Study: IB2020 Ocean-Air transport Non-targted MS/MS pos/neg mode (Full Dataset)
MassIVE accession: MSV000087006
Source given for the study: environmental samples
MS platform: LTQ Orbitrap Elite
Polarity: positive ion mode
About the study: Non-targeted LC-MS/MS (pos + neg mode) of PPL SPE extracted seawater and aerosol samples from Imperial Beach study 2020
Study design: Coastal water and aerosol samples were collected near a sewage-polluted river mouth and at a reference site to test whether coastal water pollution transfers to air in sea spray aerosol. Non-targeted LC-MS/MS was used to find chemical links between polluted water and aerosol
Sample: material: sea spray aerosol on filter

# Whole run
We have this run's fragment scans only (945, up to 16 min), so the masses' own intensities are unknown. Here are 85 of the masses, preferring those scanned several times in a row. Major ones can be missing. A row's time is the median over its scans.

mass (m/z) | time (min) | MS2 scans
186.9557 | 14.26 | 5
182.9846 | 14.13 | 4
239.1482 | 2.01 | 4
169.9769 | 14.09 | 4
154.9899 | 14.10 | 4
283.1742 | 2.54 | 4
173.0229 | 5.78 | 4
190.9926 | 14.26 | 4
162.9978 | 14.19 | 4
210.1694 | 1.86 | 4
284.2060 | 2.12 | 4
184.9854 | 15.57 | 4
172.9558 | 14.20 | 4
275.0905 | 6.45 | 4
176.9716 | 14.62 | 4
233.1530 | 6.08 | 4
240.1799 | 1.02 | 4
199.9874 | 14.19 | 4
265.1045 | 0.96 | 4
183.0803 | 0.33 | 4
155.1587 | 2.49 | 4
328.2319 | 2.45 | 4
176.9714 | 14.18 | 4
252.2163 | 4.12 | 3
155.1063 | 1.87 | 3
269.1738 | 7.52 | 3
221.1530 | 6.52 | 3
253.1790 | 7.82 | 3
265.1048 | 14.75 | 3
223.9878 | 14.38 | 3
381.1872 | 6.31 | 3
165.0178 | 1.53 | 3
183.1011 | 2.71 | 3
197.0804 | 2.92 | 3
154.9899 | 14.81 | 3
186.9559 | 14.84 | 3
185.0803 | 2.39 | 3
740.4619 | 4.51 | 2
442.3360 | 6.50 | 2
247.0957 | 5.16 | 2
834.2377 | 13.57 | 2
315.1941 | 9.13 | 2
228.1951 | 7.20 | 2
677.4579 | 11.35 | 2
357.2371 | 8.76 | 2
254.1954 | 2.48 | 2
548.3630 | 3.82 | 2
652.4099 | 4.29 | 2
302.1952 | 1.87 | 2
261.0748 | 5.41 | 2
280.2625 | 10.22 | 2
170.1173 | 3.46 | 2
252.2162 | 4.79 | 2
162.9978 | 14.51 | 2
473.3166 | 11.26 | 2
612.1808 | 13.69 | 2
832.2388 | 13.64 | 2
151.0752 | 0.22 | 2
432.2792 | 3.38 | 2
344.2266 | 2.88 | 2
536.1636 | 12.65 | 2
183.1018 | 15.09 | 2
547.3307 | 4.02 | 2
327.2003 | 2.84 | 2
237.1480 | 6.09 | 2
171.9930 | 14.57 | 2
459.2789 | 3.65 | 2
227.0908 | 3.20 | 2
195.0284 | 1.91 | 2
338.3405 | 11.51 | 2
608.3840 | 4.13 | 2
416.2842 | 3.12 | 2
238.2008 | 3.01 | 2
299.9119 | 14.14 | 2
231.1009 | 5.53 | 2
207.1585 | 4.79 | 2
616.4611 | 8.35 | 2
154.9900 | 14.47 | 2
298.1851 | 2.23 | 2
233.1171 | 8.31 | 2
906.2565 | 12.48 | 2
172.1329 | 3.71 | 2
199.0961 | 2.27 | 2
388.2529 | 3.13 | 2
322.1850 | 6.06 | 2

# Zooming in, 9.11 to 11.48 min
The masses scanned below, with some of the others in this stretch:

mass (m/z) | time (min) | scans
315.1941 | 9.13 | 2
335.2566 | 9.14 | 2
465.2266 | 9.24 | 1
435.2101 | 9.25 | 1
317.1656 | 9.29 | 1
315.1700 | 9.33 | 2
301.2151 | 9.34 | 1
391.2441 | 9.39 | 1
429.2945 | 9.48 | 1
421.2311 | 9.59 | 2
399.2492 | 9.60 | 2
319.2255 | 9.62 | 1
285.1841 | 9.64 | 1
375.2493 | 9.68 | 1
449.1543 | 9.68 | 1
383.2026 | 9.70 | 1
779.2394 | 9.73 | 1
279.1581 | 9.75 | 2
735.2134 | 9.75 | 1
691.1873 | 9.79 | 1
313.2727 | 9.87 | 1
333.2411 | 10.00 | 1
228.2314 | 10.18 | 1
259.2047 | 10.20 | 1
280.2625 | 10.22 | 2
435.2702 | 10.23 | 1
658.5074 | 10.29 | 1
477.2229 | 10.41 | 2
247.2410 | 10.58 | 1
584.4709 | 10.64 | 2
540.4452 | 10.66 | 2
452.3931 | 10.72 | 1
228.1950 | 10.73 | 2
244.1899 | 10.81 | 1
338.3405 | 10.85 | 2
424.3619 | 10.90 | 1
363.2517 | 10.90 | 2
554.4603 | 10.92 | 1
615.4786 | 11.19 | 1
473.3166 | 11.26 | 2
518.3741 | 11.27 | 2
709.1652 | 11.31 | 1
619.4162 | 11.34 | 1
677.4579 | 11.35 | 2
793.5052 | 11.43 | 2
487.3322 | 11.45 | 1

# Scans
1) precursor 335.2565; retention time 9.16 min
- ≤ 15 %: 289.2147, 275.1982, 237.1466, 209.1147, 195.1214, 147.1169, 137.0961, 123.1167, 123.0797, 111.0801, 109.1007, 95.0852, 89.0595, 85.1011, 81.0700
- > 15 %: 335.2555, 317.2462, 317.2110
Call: Ion formula C21H35O3+; adduct and structure open. Confidence 0.97.
Peak assignments:
81.0700: C6H9+
85.1011: C6H13+
95.0852: C7H11+
109.1007: C8H13+
111.0801: C7H11O+
123.0797: C8H11O+
123.1167: C9H15+
137.0961: C9H13O+ (C12H22O2 lost)
147.1169: C11H15+ (C10H20O3 lost)
237.1466: C14H21O3+ (C7H14 lost)
289.2147: C19H29O2+ (C2H6O lost)
317.2462: C21H33O2+ (H2O lost)
335.2555: C21H35O3+ (precursor)

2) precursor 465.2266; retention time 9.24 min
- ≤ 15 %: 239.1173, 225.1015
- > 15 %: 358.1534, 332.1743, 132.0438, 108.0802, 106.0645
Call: Likely formula C29H28N4O2 ([M+H]+, ion C29H29N4O2+). Confidence 0.99.
Peak assignments:
106.0645: C7H8N+
108.0802: C7H10N+
132.0438: C8H6NO+
225.1015: C14H13N2O+
239.1173: C15H15N2O+
332.1743: C21H22N3O+ (C8H7NO lost)
358.1534: C22H20N3O2+ (C7H9N lost)

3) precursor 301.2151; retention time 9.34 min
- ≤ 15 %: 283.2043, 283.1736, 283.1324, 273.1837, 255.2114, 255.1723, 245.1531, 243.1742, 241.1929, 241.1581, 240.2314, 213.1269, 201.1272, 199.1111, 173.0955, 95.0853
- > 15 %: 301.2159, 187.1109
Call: Ion formula C20H29O2+; adduct and structure open. Confidence 1.00.
Peak assignments:
95.0853: C7H11+
173.0955: C12H13O+ (C8H16O lost)
187.1109: C13H15O+ (C7H14O lost)
199.1111: C14H15O+ (C6H14O lost)
201.1272: C14H17O+ (C6H12O lost)
213.1269: C15H17O+ (C5H12O lost)
241.1581: C17H21O+ (C3H8O lost)
243.1742: C17H23O+ (C3H6O lost)
245.1531: C16H21O2+ (C4H8 lost)
255.1723: C18H23O+ (C2H6O lost)
273.1837: C18H25O2+ (C2H4 lost)
283.2043: C20H27O+ (H2O lost)
301.2159: C20H29O2+ (precursor)

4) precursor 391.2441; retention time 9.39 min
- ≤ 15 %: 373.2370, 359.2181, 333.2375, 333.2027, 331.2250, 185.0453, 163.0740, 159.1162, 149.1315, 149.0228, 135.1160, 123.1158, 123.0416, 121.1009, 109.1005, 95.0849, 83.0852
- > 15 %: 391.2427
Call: Ion formula C21H36NaO5+; adduct and structure open. Confidence 0.90.
Peak assignments:
83.0852: C6H11+
95.0849: C7H11+
109.1005: C8H13+
121.1009: C9H13+
123.0416: C5H8NaO2+
123.1158: C9H15+
135.1160: C10H15+
149.0228: C8H5O3+
149.1315: C11H17+
159.1162: C12H15+
163.0740: C10H11O2+
331.2250: C21H31O3+
333.2027: C18H30NaO4+ (C3H6O lost)
359.2181: C20H32NaO4+ (CH4O lost)
391.2427: C21H36NaO5+ (precursor)

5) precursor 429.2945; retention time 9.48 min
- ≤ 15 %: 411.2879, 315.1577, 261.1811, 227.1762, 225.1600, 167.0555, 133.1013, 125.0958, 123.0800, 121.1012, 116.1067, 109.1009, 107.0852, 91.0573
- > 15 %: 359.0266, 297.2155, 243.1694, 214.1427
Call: Ion formula C22H41N2O6+; adduct and structure open. Confidence 0.95.
Peak assignments:
107.0852: C8H11+
109.1009: C8H13+
116.1067: C6H14NO+
121.1012: C9H13+
123.0800: C8H11O+
125.0958: C8H13O+
133.1013: C10H13+
214.1427: C11H20NO3+
243.1694: C12H23N2O3+ (C10H18O3 lost)
297.2155: C16H29N2O3+ (C6H12O3 lost)

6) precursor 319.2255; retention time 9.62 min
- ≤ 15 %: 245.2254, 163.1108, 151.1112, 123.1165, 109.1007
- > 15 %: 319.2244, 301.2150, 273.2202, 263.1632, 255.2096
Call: Likely formula C20H30O3 ([M+H]+, ion C20H31O3+). Confidence 0.78.
Chance of each structure:
Isosteviol, CC12CCC3C(CCC4C(C)(C(=O)O)CCCC34C)(CC1=O)C2 as [M+H]+: 12%
Steviol, C=C1CC23CCC4C(C)(C(=O)O)CCCC4(C)C2CCC1(O)C3 as [M+H]+: 9%
C=C1CCC2C(C)(C(=O)O)CCCC2(C)C1CCC(=CCO)CO as [M+H-H2O]+: 7%
CC(C)C1=CC2(O)CCC3C(C)(C)CCCC34C(=O)OC24CC1 as [M+H]+: 5%
none of these: 67%
Peak assignments:
109.1007: C8H13+
123.1165: C9H15+ (C11H16O3 lost)
151.1112: C10H15O+ (C10H16O2 lost)
163.1108: C11H15O+ (C9H16O2 lost)
245.2254: C18H29+ (C2H2O3 lost)
255.2096: C19H27+ (CH2O2 + H2O lost)
263.1632: C16H23O3+ (C4H8 lost)
273.2202: C19H29O+ (CH2O2 lost)
301.2150: C20H29O2+ (H2O lost)
319.2244: C20H31O3+ (precursor)

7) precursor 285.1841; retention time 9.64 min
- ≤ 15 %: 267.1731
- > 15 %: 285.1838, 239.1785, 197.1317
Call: Ion formula C19H25O2+; adduct and structure open. Confidence 1.00.
Peak assignments:
197.1317: C15H17+ (C4H8O2 lost)
239.1785: C18H23+ (CH2O2 lost)
267.1731: C19H23O+ (H2O lost)
285.1838: C19H25O2+ (precursor)

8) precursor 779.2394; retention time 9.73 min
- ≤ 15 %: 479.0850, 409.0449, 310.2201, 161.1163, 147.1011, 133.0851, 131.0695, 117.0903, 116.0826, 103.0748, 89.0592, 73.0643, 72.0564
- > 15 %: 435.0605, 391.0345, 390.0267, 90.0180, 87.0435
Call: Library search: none. No formula scored well. Small ions: 161.1163 C8H17O3+, 147.1011 C7H15O3+, 133.0851 C6H13O3+, 131.0695 C6H11O3+, 117.0903 C6H13O2+, 103.0748 C5H11O2+, 89.0592 C4H9O2+, 87.0435 C4H7O2+, 73.0643 C4H9O+.

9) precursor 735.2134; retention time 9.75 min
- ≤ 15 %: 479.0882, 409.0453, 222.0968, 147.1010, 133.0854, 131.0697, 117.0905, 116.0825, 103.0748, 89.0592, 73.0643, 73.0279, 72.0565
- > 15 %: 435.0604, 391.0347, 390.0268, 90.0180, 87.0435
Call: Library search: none. No formula scored well. Small ions: 147.1010 C7H15O3+, 133.0854 C6H13O3+, 131.0697 C6H11O3+, 117.0905 C6H13O2+, 103.0748 C5H11O2+, 89.0592 C4H9O2+, 87.0435 C4H7O2+, 73.0643 C4H9O+, 73.0279 C3H5O2+.

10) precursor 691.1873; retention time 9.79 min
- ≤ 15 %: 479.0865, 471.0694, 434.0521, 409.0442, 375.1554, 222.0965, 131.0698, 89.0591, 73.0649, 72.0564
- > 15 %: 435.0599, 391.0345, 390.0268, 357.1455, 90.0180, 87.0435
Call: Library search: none. No formula scored well. Small ions: 131.0698 C6H11O3+, 89.0591 C4H9O2+, 87.0435 C4H7O2+.

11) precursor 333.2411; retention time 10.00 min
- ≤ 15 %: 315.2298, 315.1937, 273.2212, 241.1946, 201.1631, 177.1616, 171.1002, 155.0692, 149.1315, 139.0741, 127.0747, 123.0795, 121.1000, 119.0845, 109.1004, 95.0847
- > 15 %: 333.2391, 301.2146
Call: Ion formula C21H33O3+; adduct and structure open. Confidence 0.99.
Peak assignments:
95.0847: C7H11+
109.1004: C8H13+
119.0845: C9H11+
121.1000: C9H13+
123.0795: C8H11O+
127.0747: C7H11O2+
139.0741: C8H11O2+ (C13H22O lost)
149.1315: C11H17+ (C10H16O3 lost)
155.0692: C8H11O3+ (C13H22 lost)
171.1002: C9H15O3+ (C12H18 lost)
201.1631: C15H21+ (C6H12O3 lost)
241.1946: C18H25+ (C3H8O3 lost)
301.2146: C20H29O2+ (CH4O lost)
315.2298: C21H31O2+ (H2O lost)
333.2391: C21H33O3+ (precursor)

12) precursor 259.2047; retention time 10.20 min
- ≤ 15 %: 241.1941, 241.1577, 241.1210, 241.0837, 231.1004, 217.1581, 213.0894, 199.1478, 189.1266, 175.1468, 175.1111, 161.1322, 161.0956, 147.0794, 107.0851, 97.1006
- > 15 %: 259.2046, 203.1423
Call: Ion formula C18H27O+; adduct and structure open. Confidence 1.00.
Peak assignments:
97.1006: C7H13+ (C11H14O lost)
107.0851: C8H11+ (C10H16O lost)
147.0794: C10H11O+ (C8H16 lost)
161.0956: C11H13O+ (C7H14 lost)
161.1322: C12H17+ (C6H10O lost)
175.1111: C12H15O+ (C6H12 lost)
175.1468: C13H19+ (C5H8O lost)
189.1266: C13H17O+ (C5H10 lost)
199.1478: C15H19+ (C3H8O lost)
203.1423: C14H19O+ (C4H8 lost)
217.1581: C15H21O+ (C3H6 lost)
241.1941: C18H25+ (H2O lost)
259.2046: C18H27O+ (precursor)

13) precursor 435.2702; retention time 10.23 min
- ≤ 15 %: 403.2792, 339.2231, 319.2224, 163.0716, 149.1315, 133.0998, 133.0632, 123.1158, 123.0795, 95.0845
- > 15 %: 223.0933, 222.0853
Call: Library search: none. Ranked ion formulas (unconfirmed): C23H40NaO6+ 0.10. Small ions: 149.1315 C11H17+.

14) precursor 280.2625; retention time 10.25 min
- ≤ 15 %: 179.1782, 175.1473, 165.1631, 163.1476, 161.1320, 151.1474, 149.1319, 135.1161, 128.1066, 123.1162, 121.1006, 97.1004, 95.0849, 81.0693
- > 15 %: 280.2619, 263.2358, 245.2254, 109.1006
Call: Ion formula C18H34NO+; adduct and structure open. Confidence 1.00.
Peak assignments:
81.0693: C6H9+ (C12H25NO lost)
95.0849: C7H11+ (C11H23NO lost)
97.1004: C7H13+ (C11H21NO lost)
109.1006: C8H13+ (C10H21NO lost)
121.1006: C9H13+ (C9H21NO lost)
123.1162: C9H15+ (C9H19NO lost)
128.1066: C7H14NO+ (C11H20 lost)
135.1161: C10H15+ (C8H19NO lost)
149.1319: C11H17+ (C7H17NO lost)
151.1474: C11H19+ (C7H15NO lost)
163.1476: C12H19+ (C6H15NO lost)
165.1631: C12H21+ (C6H13NO lost)
179.1782: C13H23+ (C5H11NO lost)
245.2254: C18H29+ (H2O + NH3 lost)
263.2358: C18H31O+ (NH3 lost)
280.2619: C18H34NO+ (precursor)

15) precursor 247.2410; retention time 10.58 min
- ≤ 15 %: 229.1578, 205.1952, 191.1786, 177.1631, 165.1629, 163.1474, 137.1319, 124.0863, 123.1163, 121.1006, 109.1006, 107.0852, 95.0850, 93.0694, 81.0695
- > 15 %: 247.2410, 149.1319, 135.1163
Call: Ion formula C18H31+; adduct and structure open. Confidence 1.00.
Peak assignments:
81.0695: C6H9+ (C12H22 lost)
93.0694: C7H9+ (C11H22 lost)
95.0850: C7H11+ (C11H20 lost)
107.0852: C8H11+ (C10H20 lost)
109.1006: C8H13+ (C10H18 lost)
121.1006: C9H13+ (C9H18 lost)
123.1163: C9H15+ (C9H16 lost)
135.1163: C10H15+ (C8H16 lost)
137.1319: C10H17+ (C8H14 lost)
149.1319: C11H17+ (C7H14 lost)
163.1474: C12H19+ (C6H12 lost)
165.1629: C12H21+ (C6H10 lost)
177.1631: C13H21+ (C5H10 lost)
191.1786: C14H23+ (C4H8 lost)
205.1952: C15H25+ (C3H6 lost)
247.2410: C18H31+ (precursor)

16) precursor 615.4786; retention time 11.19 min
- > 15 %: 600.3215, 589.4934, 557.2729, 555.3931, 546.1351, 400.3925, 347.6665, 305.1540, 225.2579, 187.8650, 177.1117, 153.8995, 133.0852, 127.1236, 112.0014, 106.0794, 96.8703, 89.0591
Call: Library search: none. No formula scored well. Small ions: 133.0852 C6H13O3+, 89.0591 C4H9O2+. Commonly read as 133.0852 (polyethylene glycol unit), 89.0591 (polyethylene glycol unit), though other structures fit.

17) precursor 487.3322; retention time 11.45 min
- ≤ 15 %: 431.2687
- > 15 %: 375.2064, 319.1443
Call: Likely formula C30H47O3P ([M+H]+, ion C30H48O3P+). Confidence 0.98.
Chance of each structure for C30H47O3P [M+H]+:
CCP(=O)(Oc1ccc(C(C)(C)C)cc1C(C)(C)C)Oc1ccc(C(C)(C)C)cc1C(C)(C)C (in silico): 8%
bis(2,4-ditert-butyl-6-methylphenyl) hydrogen phosphite, Cc1cc(C(C)(C)C)cc(C(C)(C)C)c1OP(O)Oc1c(C)cc(C(C)(C)C)cc1C(C)(C)C: 6%
bis(2,4-ditert-butylphenyl) ethyl phosphite, CCOP(Oc1ccc(C(C)(C)C)cc1C(C)(C)C)Oc1ccc(C(C)(C)C)cc1C(C)(C)C: 4%
bis(2,6-ditert-butyl-4-methylphenyl) hydrogen phosphite, Cc1cc(C(C)(C)C)c(OP(O)Oc2c(C(C)(C)C)cc(C)cc2C(C)(C)C)c(C(C)(C)C)c1: 4%
none of these: 78%
Peak assignments:
319.1443: C18H24O3P+ (C12H24 lost)
375.2064: C22H32O3P+ (C8H16 lost)
431.2687: C26H40O3P+ (C4H8 lost)

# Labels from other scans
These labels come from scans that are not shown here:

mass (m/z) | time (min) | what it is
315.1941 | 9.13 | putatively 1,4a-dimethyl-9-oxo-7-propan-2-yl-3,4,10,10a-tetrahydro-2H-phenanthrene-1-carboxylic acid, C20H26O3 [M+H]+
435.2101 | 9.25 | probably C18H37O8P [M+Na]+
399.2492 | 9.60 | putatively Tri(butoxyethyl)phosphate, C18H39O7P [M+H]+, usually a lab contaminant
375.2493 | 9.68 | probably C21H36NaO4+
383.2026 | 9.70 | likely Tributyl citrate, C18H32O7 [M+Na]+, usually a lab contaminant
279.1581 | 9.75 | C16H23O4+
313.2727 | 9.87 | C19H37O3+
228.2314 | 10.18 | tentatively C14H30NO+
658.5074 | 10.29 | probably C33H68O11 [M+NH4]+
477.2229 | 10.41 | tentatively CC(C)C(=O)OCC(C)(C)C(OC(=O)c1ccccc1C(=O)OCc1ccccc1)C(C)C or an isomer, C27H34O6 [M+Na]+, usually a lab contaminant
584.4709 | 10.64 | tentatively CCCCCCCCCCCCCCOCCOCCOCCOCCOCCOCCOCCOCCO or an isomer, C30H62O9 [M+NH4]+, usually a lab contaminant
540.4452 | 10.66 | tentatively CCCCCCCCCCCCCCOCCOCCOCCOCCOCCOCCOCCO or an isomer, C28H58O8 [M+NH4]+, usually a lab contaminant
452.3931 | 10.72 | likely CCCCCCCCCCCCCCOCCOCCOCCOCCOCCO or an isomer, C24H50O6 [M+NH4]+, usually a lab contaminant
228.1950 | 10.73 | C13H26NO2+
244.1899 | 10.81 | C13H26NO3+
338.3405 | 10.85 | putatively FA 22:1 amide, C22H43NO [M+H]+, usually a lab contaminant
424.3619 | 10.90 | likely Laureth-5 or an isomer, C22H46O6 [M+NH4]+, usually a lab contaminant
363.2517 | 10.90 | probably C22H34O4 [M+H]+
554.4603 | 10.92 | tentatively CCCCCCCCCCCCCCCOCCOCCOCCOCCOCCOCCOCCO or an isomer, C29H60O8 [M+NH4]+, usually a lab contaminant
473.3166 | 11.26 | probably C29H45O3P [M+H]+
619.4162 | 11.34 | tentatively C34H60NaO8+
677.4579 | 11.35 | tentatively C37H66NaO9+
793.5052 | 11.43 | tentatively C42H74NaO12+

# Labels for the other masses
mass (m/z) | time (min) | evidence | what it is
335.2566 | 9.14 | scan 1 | C21H35O3+
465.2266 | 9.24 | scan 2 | probably C29H28N4O2 [M+H]+
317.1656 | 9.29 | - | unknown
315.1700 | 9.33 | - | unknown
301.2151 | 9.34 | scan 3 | C20H29O2+
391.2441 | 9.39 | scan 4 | C21H36NaO5+
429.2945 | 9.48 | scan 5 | C22H41N2O6+
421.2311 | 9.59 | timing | probably [M+Na]+ of the molecule that gives 399.2492 (putatively Tri(butoxyethyl)phosphate), usually a lab contaminant
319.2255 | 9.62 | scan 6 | probably C20H30O3 [M+H]+
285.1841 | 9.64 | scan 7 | C19H25O2+
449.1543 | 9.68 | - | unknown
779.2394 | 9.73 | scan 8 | unknown
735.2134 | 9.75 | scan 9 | unknown
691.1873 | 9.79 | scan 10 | unknown
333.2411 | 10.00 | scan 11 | C21H33O3+
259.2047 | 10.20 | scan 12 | C18H27O+
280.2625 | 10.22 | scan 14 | C18H34NO+
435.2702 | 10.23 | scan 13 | unknown
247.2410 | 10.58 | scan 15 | C18H31+
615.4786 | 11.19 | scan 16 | unknown
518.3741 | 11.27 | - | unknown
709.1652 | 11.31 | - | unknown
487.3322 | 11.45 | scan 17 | probably C30H47O3P [M+H]+

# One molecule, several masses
- At 9.60 min, 2 masses probably come from one molecule, putatively Tri(butoxyethyl)phosphate (C18H39O7P), usually a lab contaminant: 399.2492 [M+H]+ and 421.2311 [M+Na]+.